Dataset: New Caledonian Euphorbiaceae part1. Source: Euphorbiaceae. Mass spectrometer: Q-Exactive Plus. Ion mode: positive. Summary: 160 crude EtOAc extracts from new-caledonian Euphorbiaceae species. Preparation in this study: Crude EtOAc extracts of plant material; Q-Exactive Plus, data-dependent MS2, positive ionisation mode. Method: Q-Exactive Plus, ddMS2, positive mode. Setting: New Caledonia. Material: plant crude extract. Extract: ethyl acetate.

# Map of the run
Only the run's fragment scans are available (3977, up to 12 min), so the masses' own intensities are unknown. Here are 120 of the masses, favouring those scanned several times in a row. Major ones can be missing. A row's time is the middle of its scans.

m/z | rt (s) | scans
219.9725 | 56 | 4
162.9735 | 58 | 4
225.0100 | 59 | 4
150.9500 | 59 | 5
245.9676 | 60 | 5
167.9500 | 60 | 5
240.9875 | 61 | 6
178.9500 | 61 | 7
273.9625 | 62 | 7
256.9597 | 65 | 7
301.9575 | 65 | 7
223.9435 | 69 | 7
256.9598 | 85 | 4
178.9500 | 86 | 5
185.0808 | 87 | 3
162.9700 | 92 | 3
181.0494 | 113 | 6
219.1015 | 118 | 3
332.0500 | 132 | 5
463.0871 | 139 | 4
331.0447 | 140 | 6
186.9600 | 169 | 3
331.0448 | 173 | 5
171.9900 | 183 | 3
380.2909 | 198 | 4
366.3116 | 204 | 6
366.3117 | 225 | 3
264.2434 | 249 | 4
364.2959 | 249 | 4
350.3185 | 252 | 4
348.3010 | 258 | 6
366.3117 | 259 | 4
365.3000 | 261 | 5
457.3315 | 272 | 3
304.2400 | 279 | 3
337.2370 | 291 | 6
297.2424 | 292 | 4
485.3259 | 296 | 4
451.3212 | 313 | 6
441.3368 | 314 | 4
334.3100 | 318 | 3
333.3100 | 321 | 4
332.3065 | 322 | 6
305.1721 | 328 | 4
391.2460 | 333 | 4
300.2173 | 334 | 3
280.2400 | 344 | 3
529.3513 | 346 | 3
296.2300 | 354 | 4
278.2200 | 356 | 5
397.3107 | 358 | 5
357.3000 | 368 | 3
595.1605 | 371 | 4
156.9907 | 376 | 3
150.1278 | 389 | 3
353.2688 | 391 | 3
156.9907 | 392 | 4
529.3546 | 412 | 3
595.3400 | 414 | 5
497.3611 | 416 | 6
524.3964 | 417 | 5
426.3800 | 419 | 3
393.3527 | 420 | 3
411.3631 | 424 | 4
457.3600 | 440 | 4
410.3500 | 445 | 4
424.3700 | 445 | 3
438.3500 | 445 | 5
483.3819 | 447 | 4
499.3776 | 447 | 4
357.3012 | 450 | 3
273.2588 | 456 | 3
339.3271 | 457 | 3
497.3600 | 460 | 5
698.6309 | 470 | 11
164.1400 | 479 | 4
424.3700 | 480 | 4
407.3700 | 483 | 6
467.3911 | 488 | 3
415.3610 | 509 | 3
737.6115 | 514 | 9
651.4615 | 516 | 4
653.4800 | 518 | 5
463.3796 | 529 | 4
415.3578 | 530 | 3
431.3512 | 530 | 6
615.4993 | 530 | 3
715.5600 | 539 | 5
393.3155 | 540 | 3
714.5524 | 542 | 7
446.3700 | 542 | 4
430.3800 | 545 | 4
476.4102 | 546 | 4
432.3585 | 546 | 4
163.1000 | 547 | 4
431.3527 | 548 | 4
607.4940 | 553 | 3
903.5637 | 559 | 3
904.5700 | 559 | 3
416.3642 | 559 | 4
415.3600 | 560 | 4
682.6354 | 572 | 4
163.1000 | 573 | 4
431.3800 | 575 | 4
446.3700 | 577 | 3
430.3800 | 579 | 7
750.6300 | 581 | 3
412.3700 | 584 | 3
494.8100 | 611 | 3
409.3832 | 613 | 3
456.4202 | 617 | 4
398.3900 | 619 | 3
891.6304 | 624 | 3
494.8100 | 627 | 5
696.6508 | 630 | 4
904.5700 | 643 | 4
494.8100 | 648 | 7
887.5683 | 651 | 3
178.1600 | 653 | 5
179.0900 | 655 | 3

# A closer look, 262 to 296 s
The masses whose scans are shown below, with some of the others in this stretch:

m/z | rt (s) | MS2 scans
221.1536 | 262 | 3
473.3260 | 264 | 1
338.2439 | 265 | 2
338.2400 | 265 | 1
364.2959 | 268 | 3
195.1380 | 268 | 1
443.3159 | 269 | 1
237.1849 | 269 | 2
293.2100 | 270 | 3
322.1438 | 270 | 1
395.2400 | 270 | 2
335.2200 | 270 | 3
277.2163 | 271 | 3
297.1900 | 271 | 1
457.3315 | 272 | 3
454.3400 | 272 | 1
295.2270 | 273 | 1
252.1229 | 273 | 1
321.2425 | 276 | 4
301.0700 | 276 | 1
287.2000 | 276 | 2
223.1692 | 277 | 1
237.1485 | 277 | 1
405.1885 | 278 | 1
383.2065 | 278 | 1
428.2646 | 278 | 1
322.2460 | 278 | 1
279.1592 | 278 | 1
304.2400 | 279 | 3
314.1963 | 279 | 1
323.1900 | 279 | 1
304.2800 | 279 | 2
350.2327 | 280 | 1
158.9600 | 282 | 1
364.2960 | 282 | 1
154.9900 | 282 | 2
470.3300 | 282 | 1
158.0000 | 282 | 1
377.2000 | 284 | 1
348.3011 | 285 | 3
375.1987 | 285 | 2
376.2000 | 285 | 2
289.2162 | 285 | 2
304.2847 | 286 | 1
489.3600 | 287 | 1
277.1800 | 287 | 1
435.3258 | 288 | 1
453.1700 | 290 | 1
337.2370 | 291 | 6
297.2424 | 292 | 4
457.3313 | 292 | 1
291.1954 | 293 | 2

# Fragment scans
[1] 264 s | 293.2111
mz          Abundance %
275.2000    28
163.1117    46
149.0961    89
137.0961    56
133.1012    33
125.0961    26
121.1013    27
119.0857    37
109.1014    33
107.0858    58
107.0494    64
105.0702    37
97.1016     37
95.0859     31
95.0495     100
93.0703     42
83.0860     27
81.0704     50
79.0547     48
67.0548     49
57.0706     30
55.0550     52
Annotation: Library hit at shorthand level: FA 18:3;O2 | C18H30O4 | [M+H-H2O]+. Belongs to fatty acid.
Assigned peaks:
m/z 275.2000 C18H27O2+ (H2O lost)
m/z 163.1117 C11H15O+
m/z 149.0961 C10H13O+
m/z 137.0961 C9H13O+
m/z 125.0961 C8H13O+
m/z 119.0857 C9H11+
m/z 109.1014 C8H13+
m/z 107.0858 C8H11+
m/z 107.0494 C7H7O+
m/z 105.0702 C8H9+
m/z 97.1016 C7H13+
m/z 95.0859 C7H11+
m/z 95.0495 C6H7O+
m/z 93.0703 C7H9+
m/z 83.0860 C6H11+
m/z 81.0704 C6H9+
m/z 79.0547 C6H7+
m/z 67.0548 C5H7+
m/z 55.0550 C4H7+

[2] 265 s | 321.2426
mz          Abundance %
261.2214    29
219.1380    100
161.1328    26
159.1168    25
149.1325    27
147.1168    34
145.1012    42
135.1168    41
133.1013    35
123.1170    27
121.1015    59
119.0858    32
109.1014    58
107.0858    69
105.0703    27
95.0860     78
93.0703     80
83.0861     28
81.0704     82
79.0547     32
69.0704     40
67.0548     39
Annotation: Ion C20H33O3+; neutral C20H32O3, RDBE 5; structure open.
Assigned peaks:
m/z 261.2214 C18H29O+ (C2H4O2 lost)
m/z 219.1380 C14H19O2+
m/z 161.1328 C12H17+
m/z 159.1168 C12H15+
m/z 149.1325 C11H17+
m/z 145.1012 C11H13+
m/z 119.0858 C9H11+
m/z 109.1014 C8H13+
m/z 107.0858 C8H11+
m/z 105.0703 C8H9+
m/z 95.0860 C7H11+
m/z 93.0703 C7H9+
m/z 83.0861 C6H11+
m/z 81.0704 C6H9+
m/z 79.0547 C6H7+
m/z 69.0704 C5H9+
m/z 67.0548 C5H7+

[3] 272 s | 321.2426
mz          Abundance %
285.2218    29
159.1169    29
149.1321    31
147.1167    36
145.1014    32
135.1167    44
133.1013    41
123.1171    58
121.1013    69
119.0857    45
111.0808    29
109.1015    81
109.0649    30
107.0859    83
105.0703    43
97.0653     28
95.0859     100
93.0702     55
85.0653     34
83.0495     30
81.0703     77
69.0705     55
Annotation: [M+H]+ of C20H32O3. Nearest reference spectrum 5-(1,2,4a,5-tetramethyl-7-oxo-3,4,8,8a-tetrahydro-2H-naphthalen-1-yl)-3-methylpentanoic acid, CC1=CC(=O)CC2C1(C)CCC(C)C2(C)CCC(C)CC(=O)O; the fit is partial, so an isomer is as likely. Ambiguous: Grindelic acid (CC1=CCC2C(C)(C)CCCC2(C)C12CCC(C)(CC(=O)O)O2) fits too. Belongs to Lipids and lipid-like molecules > Prenol lipids.
Assigned peaks:
m/z 159.1169 C12H15+
m/z 149.1321 C11H17+
m/z 145.1014 C11H13+
m/z 119.0857 C9H11+
m/z 111.0808 C7H11O+
m/z 109.1015 C8H13+
m/z 109.0649 C7H9O+
m/z 107.0859 C8H11+
m/z 105.0703 C8H9+
m/z 97.0653 C6H9O+
m/z 95.0859 C7H11+
m/z 93.0702 C7H9+
m/z 85.0653 C5H9O+
m/z 83.0495 C5H7O+
m/z 81.0703 C6H9+
m/z 69.0705 C5H9+

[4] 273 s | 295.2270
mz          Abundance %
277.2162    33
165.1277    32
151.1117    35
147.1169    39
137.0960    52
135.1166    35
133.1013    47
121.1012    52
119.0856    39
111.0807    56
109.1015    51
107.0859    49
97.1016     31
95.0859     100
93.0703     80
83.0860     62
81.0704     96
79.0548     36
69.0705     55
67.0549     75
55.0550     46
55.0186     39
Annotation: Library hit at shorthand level: FA 18:3;O | C18H30O3 | [M+H]+. The places of the oxygens and of any double bond are not determined. (fatty acid).
Assigned peaks:
m/z 277.2162 C18H29O2+ (H2O lost)
m/z 165.1277 C11H17O+
m/z 151.1117 C10H15O+
m/z 137.0960 C9H13O+
m/z 119.0856 C9H11+
m/z 109.1015 C8H13+
m/z 107.0859 C8H11+
m/z 97.1016 C7H13+
m/z 95.0859 C7H11+
m/z 93.0703 C7H9+
m/z 83.0860 C6H11+
m/z 81.0704 C6H9+
m/z 79.0548 C6H7+
m/z 69.0705 C5H9+
m/z 67.0549 C5H7+
m/z 55.0550 C4H7+

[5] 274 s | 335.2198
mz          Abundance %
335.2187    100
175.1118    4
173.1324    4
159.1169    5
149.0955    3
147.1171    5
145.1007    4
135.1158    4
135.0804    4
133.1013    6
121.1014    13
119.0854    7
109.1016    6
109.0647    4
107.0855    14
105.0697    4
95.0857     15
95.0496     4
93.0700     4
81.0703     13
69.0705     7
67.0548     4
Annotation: Tentative: 7-hydroxy-1,4a-dimethyl-9-oxo-7-propan-2-yl-2,3,4,4b,5,6,10,10a-octahydrophenanthrene-1-carboxylic acid (C20H30O4, [M+H]+), C12(C)CCCC(C)(C(=O)O)C1CC(=O)C1=CC(O)(C(C)C)CCC12, or a close isomer.
Assigned peaks:
m/z 335.2187 C20H31O4+ precursor
m/z 173.1324 C13H17+
m/z 159.1169 C12H15+
m/z 149.0955 C10H13O+
m/z 145.1007 C11H13+
m/z 135.0804 C9H11O+
m/z 119.0854 C9H11+
m/z 109.1016 C8H13+
m/z 109.0647 C7H9O+
m/z 107.0855 C8H11+
m/z 105.0697 C8H9+
m/z 95.0857 C7H11+
m/z 95.0496 C6H7O+
m/z 93.0700 C7H9+
m/z 81.0703 C6H9+
m/z 69.0705 C5H9+
m/z 67.0548 C5H7+

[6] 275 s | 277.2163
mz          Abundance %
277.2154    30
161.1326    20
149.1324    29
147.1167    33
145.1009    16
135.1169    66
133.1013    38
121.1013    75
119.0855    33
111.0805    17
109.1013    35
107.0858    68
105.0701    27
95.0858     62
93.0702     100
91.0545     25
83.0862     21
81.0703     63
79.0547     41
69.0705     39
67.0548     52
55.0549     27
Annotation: Lipid FA 18:4 (C18H28O2, [M+H]+), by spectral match. (fatty acid).
Assigned peaks:
m/z 277.2154 C18H29O2+ precursor
m/z 161.1326 C12H17+
m/z 149.1324 C11H17+
m/z 145.1009 C11H13+
m/z 119.0855 C9H11+
m/z 111.0805 C7H11O+
m/z 109.1013 C8H13+
m/z 107.0858 C8H11+
m/z 105.0701 C8H9+
m/z 95.0858 C7H11+
m/z 93.0702 C7H9+
m/z 91.0545 C7H7+
m/z 83.0862 C6H11+
m/z 81.0703 C6H9+
m/z 79.0547 C6H7+
m/z 69.0705 C5H9+
m/z 67.0548 C5H7+
m/z 55.0549 C4H7+

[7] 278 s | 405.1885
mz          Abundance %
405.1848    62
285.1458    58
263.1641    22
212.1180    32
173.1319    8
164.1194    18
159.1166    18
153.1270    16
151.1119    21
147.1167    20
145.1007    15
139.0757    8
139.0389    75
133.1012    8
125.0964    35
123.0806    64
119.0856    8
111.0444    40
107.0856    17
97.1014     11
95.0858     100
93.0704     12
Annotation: By mass alone: 159.1166 C12H15+, 151.1119 C10H15O+, 145.1007 C11H13+, 125.0964 C8H13O+, 123.0806 C8H11O+, 119.0856 C9H11+, 111.0444 C6H7O2+, 107.0856 C8H11+, 97.1014 C7H13+, 95.0858 C7H11+, 93.0704 C7H9+.

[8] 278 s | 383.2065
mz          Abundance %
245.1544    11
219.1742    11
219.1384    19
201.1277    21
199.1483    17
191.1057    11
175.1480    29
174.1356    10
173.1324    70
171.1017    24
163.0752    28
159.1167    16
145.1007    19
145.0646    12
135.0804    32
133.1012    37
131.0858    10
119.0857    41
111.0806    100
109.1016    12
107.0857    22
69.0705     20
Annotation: By mass alone: 173.1324 C13H17+, 159.1167 C12H15+, 145.1007 C11H13+, 131.0858 C10H11+, 119.0857 C9H11+, 111.0806 C7H11O+, 109.1016 C8H13+, 107.0857 C8H11+, 69.0705 C5H9+.

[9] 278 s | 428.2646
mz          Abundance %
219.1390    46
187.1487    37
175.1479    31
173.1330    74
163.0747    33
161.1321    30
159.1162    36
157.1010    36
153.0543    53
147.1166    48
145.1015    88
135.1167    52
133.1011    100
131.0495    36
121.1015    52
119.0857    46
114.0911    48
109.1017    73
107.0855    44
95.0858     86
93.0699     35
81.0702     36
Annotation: By mass alone: 173.1330 C13H17+, 161.1321 C12H17+, 157.1010 C12H13+, 145.1015 C11H13+, 119.0857 C9H11+, 109.1017 C8H13+, 107.0855 C8H11+, 95.0858 C7H11+, 93.0699 C7H9+, 81.0702 C6H9+.

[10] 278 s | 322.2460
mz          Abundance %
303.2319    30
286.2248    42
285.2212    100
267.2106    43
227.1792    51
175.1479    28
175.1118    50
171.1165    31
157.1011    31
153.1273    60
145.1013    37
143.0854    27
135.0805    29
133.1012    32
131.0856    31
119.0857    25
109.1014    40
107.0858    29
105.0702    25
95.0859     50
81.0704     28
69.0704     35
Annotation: Ion C20H33O3+, likely [M+H]+ of C20H32O3; structure open. What was isolated is the M+1 isotope of that ion.

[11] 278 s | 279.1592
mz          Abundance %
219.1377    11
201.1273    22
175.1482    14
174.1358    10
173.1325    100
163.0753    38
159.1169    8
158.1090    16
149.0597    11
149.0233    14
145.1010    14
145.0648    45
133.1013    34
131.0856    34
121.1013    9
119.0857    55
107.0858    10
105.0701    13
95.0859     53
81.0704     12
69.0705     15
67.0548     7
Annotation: By mass alone: 173.1325 C13H17+, 159.1169 C12H15+, 145.1010 C11H13+, 131.0856 C10H11+, 119.0857 C9H11+, 107.0858 C8H11+, 105.0701 C8H9+, 95.0859 C7H11+, 81.0704 C6H9+, 69.0705 C5H9+, 67.0548 C5H7+.

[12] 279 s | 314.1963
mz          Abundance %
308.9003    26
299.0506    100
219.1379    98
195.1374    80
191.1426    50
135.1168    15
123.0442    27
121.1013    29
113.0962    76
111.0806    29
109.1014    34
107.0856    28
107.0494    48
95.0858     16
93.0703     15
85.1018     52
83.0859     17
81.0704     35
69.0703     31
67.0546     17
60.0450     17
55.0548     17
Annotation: By mass alone: 123.0442 C7H7O2+, 113.0962 C7H13O+, 111.0806 C7H11O+, 109.1014 C8H13+, 107.0856 C8H11+, 107.0494 C7H7O+, 95.0858 C7H11+, 93.0703 C7H9+, 85.1018 C6H13+, 83.0859 C6H11+, 81.0704 C6H9+, 69.0703 C5H9+, 67.0546 C5H7+, 60.0450 C2H6NO+, 55.0548 C4H7+.

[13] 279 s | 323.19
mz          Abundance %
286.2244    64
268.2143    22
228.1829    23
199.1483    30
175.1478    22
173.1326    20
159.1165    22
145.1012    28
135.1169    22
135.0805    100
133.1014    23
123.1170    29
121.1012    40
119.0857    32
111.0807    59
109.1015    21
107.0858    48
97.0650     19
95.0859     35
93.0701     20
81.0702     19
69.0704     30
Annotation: By mass alone: 173.1326 C13H17+, 159.1165 C12H15+, 145.1012 C11H13+, 135.0805 C9H11O+, 119.0857 C9H11+, 111.0807 C7H11O+, 109.1015 C8H13+, 107.0858 C8H11+, 97.0650 C6H9O+, 95.0859 C7H11+, 93.0701 C7H9+, 81.0702 C6H9+, 69.0704 C5H9+.

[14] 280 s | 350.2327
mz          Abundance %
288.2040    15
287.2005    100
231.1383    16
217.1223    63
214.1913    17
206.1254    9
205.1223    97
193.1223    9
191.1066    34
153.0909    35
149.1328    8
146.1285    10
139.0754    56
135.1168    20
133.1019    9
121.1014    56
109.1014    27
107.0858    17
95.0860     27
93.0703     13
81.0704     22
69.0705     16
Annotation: By mass alone: 149.1328 C11H17+, 146.1285 C6H16N3O+, 109.1014 C8H13+, 107.0858 C8H11+, 95.0860 C7H11+, 93.0703 C7H9+, 81.0704 C6H9+, 69.0705 C5H9+.

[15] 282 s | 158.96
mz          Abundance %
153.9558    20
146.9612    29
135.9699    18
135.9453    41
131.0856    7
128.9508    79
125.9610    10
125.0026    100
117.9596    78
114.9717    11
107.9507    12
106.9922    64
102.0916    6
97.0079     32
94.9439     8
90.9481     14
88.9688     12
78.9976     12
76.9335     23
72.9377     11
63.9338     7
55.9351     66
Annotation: Reads as calcium adduct ion (CaC4H2NO2Na+).

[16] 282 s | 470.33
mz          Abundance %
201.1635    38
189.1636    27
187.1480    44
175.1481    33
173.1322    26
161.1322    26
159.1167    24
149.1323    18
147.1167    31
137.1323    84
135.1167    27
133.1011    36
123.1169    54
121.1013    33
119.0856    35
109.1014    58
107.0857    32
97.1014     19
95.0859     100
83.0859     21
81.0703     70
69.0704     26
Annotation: By mass alone: 173.1322 C13H17+, 161.1322 C12H17+, 159.1167 C12H15+, 149.1323 C11H17+, 137.1323 C10H17+, 119.0856 C9H11+, 109.1014 C8H13+, 107.0857 C8H11+, 97.1014 C7H13+, 95.0859 C7H11+, 83.0859 C6H11+, 81.0703 C6H9+, 69.0704 C5H9+.

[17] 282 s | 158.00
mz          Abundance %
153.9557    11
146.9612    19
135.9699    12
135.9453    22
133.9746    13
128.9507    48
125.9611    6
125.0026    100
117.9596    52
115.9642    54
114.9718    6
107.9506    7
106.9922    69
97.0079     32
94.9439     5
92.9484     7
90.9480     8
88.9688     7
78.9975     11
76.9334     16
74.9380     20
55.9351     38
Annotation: Reads as inorganic or metal-containing ion. This scan alone may not settle the call.

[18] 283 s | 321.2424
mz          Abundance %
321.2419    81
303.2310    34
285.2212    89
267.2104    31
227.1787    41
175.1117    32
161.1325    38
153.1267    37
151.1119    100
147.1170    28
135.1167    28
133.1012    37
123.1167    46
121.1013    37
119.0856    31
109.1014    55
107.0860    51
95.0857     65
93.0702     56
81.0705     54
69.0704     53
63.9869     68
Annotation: By mass alone: 161.1325 C12H17+, 151.1119 C10H15O+, 119.0856 C9H11+, 109.1014 C8H13+, 107.0860 C8H11+, 95.0857 C7H11+, 93.0702 C7H9+, 81.0705 C6H9+, 69.0704 C5H9+.

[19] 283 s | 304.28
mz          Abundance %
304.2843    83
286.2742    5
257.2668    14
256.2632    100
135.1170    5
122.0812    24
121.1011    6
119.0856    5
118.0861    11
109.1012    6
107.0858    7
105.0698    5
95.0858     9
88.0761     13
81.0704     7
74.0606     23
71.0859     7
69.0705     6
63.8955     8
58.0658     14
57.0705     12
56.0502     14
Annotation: By mass alone: 95.0858 C7H11+, 88.0761 C4H10NO+, 81.0704 C6H9+, 74.0606 C3H8NO+, 71.0859 C5H11+, 69.0705 C5H9+, 58.0658 C3H8N+, 57.0705 C4H9+, 56.0502 C3H6N+.

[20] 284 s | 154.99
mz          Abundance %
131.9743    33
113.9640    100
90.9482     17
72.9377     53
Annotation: Reads as inorganic or metal-containing ion.

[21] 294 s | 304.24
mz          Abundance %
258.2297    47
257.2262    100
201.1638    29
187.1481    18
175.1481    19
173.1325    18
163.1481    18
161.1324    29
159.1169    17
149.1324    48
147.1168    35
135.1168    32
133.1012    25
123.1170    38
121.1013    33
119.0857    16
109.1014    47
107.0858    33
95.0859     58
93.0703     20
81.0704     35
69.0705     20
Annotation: By mass alone: 173.1325 C13H17+, 163.1481 C12H19+, 161.1324 C12H17+, 159.1169 C12H15+, 149.1324 C11H17+, 119.0857 C9H11+, 109.1014 C8H13+, 107.0858 C8H11+, 95.0859 C7H11+, 93.0703 C7H9+, 81.0704 C6H9+, 69.0705 C5H9+.

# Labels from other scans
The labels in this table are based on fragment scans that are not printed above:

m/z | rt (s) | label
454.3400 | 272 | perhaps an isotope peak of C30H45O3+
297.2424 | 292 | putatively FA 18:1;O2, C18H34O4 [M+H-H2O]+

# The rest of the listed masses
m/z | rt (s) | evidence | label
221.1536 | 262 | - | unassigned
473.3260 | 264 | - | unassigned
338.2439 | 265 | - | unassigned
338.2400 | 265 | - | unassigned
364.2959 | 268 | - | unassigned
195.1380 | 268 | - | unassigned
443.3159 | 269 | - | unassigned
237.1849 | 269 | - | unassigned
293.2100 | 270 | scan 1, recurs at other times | putatively FA 18:3;O2, C18H30O4 [M+H-H2O]+ (perhaps background, or a peak's tail)
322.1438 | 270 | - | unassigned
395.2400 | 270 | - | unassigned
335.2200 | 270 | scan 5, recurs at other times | tentatively 7-hydroxy-1,4a-dimethyl-9-oxo-7-propan-2-yl-2,3,4,4b,5,6,10,10a-octahydrophenanthrene-1-carboxylic acid or an isomer, C20H30O4 [M+H]+ (perhaps background, or a peak's tail)
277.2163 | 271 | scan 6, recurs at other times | putatively FA 18:4, C18H28O2 [M+H]+ (perhaps background, or a peak's tail)
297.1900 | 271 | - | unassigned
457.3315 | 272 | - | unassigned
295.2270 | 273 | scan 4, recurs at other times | putatively FA 18:3;O, C18H30O3 [M+H]+ (perhaps background, or a peak's tail)
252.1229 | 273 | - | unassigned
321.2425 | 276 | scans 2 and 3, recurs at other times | tentatively 5-(1,2,4a,5-tetramethyl-7-oxo-3,4,8,8a-tetrahydro-2H-naphthalen-1-yl)-3-methylpentanoic acid or an isomer, C20H32O3 [M+H]+ (perhaps background, or a peak's tail)
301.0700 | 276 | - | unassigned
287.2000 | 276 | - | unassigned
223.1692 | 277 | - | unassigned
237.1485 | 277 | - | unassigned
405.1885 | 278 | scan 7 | unassigned
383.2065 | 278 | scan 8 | unassigned
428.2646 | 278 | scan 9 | unassigned
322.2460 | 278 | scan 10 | perhaps an isotope peak of C20H33O3+
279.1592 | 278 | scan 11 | unassigned
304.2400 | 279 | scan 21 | unassigned
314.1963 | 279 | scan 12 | unassigned
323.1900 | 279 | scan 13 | unassigned
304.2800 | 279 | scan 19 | unassigned
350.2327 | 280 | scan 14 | unassigned
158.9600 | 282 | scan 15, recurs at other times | probably a calcium adduct ion (perhaps background, or a peak's tail)
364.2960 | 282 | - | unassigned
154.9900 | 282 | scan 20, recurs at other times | probably an inorganic or metal-containing ion (perhaps background, or a peak's tail)
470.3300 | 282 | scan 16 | unassigned
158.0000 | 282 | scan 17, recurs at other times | probably an inorganic or metal-containing ion (perhaps background, or a peak's tail)
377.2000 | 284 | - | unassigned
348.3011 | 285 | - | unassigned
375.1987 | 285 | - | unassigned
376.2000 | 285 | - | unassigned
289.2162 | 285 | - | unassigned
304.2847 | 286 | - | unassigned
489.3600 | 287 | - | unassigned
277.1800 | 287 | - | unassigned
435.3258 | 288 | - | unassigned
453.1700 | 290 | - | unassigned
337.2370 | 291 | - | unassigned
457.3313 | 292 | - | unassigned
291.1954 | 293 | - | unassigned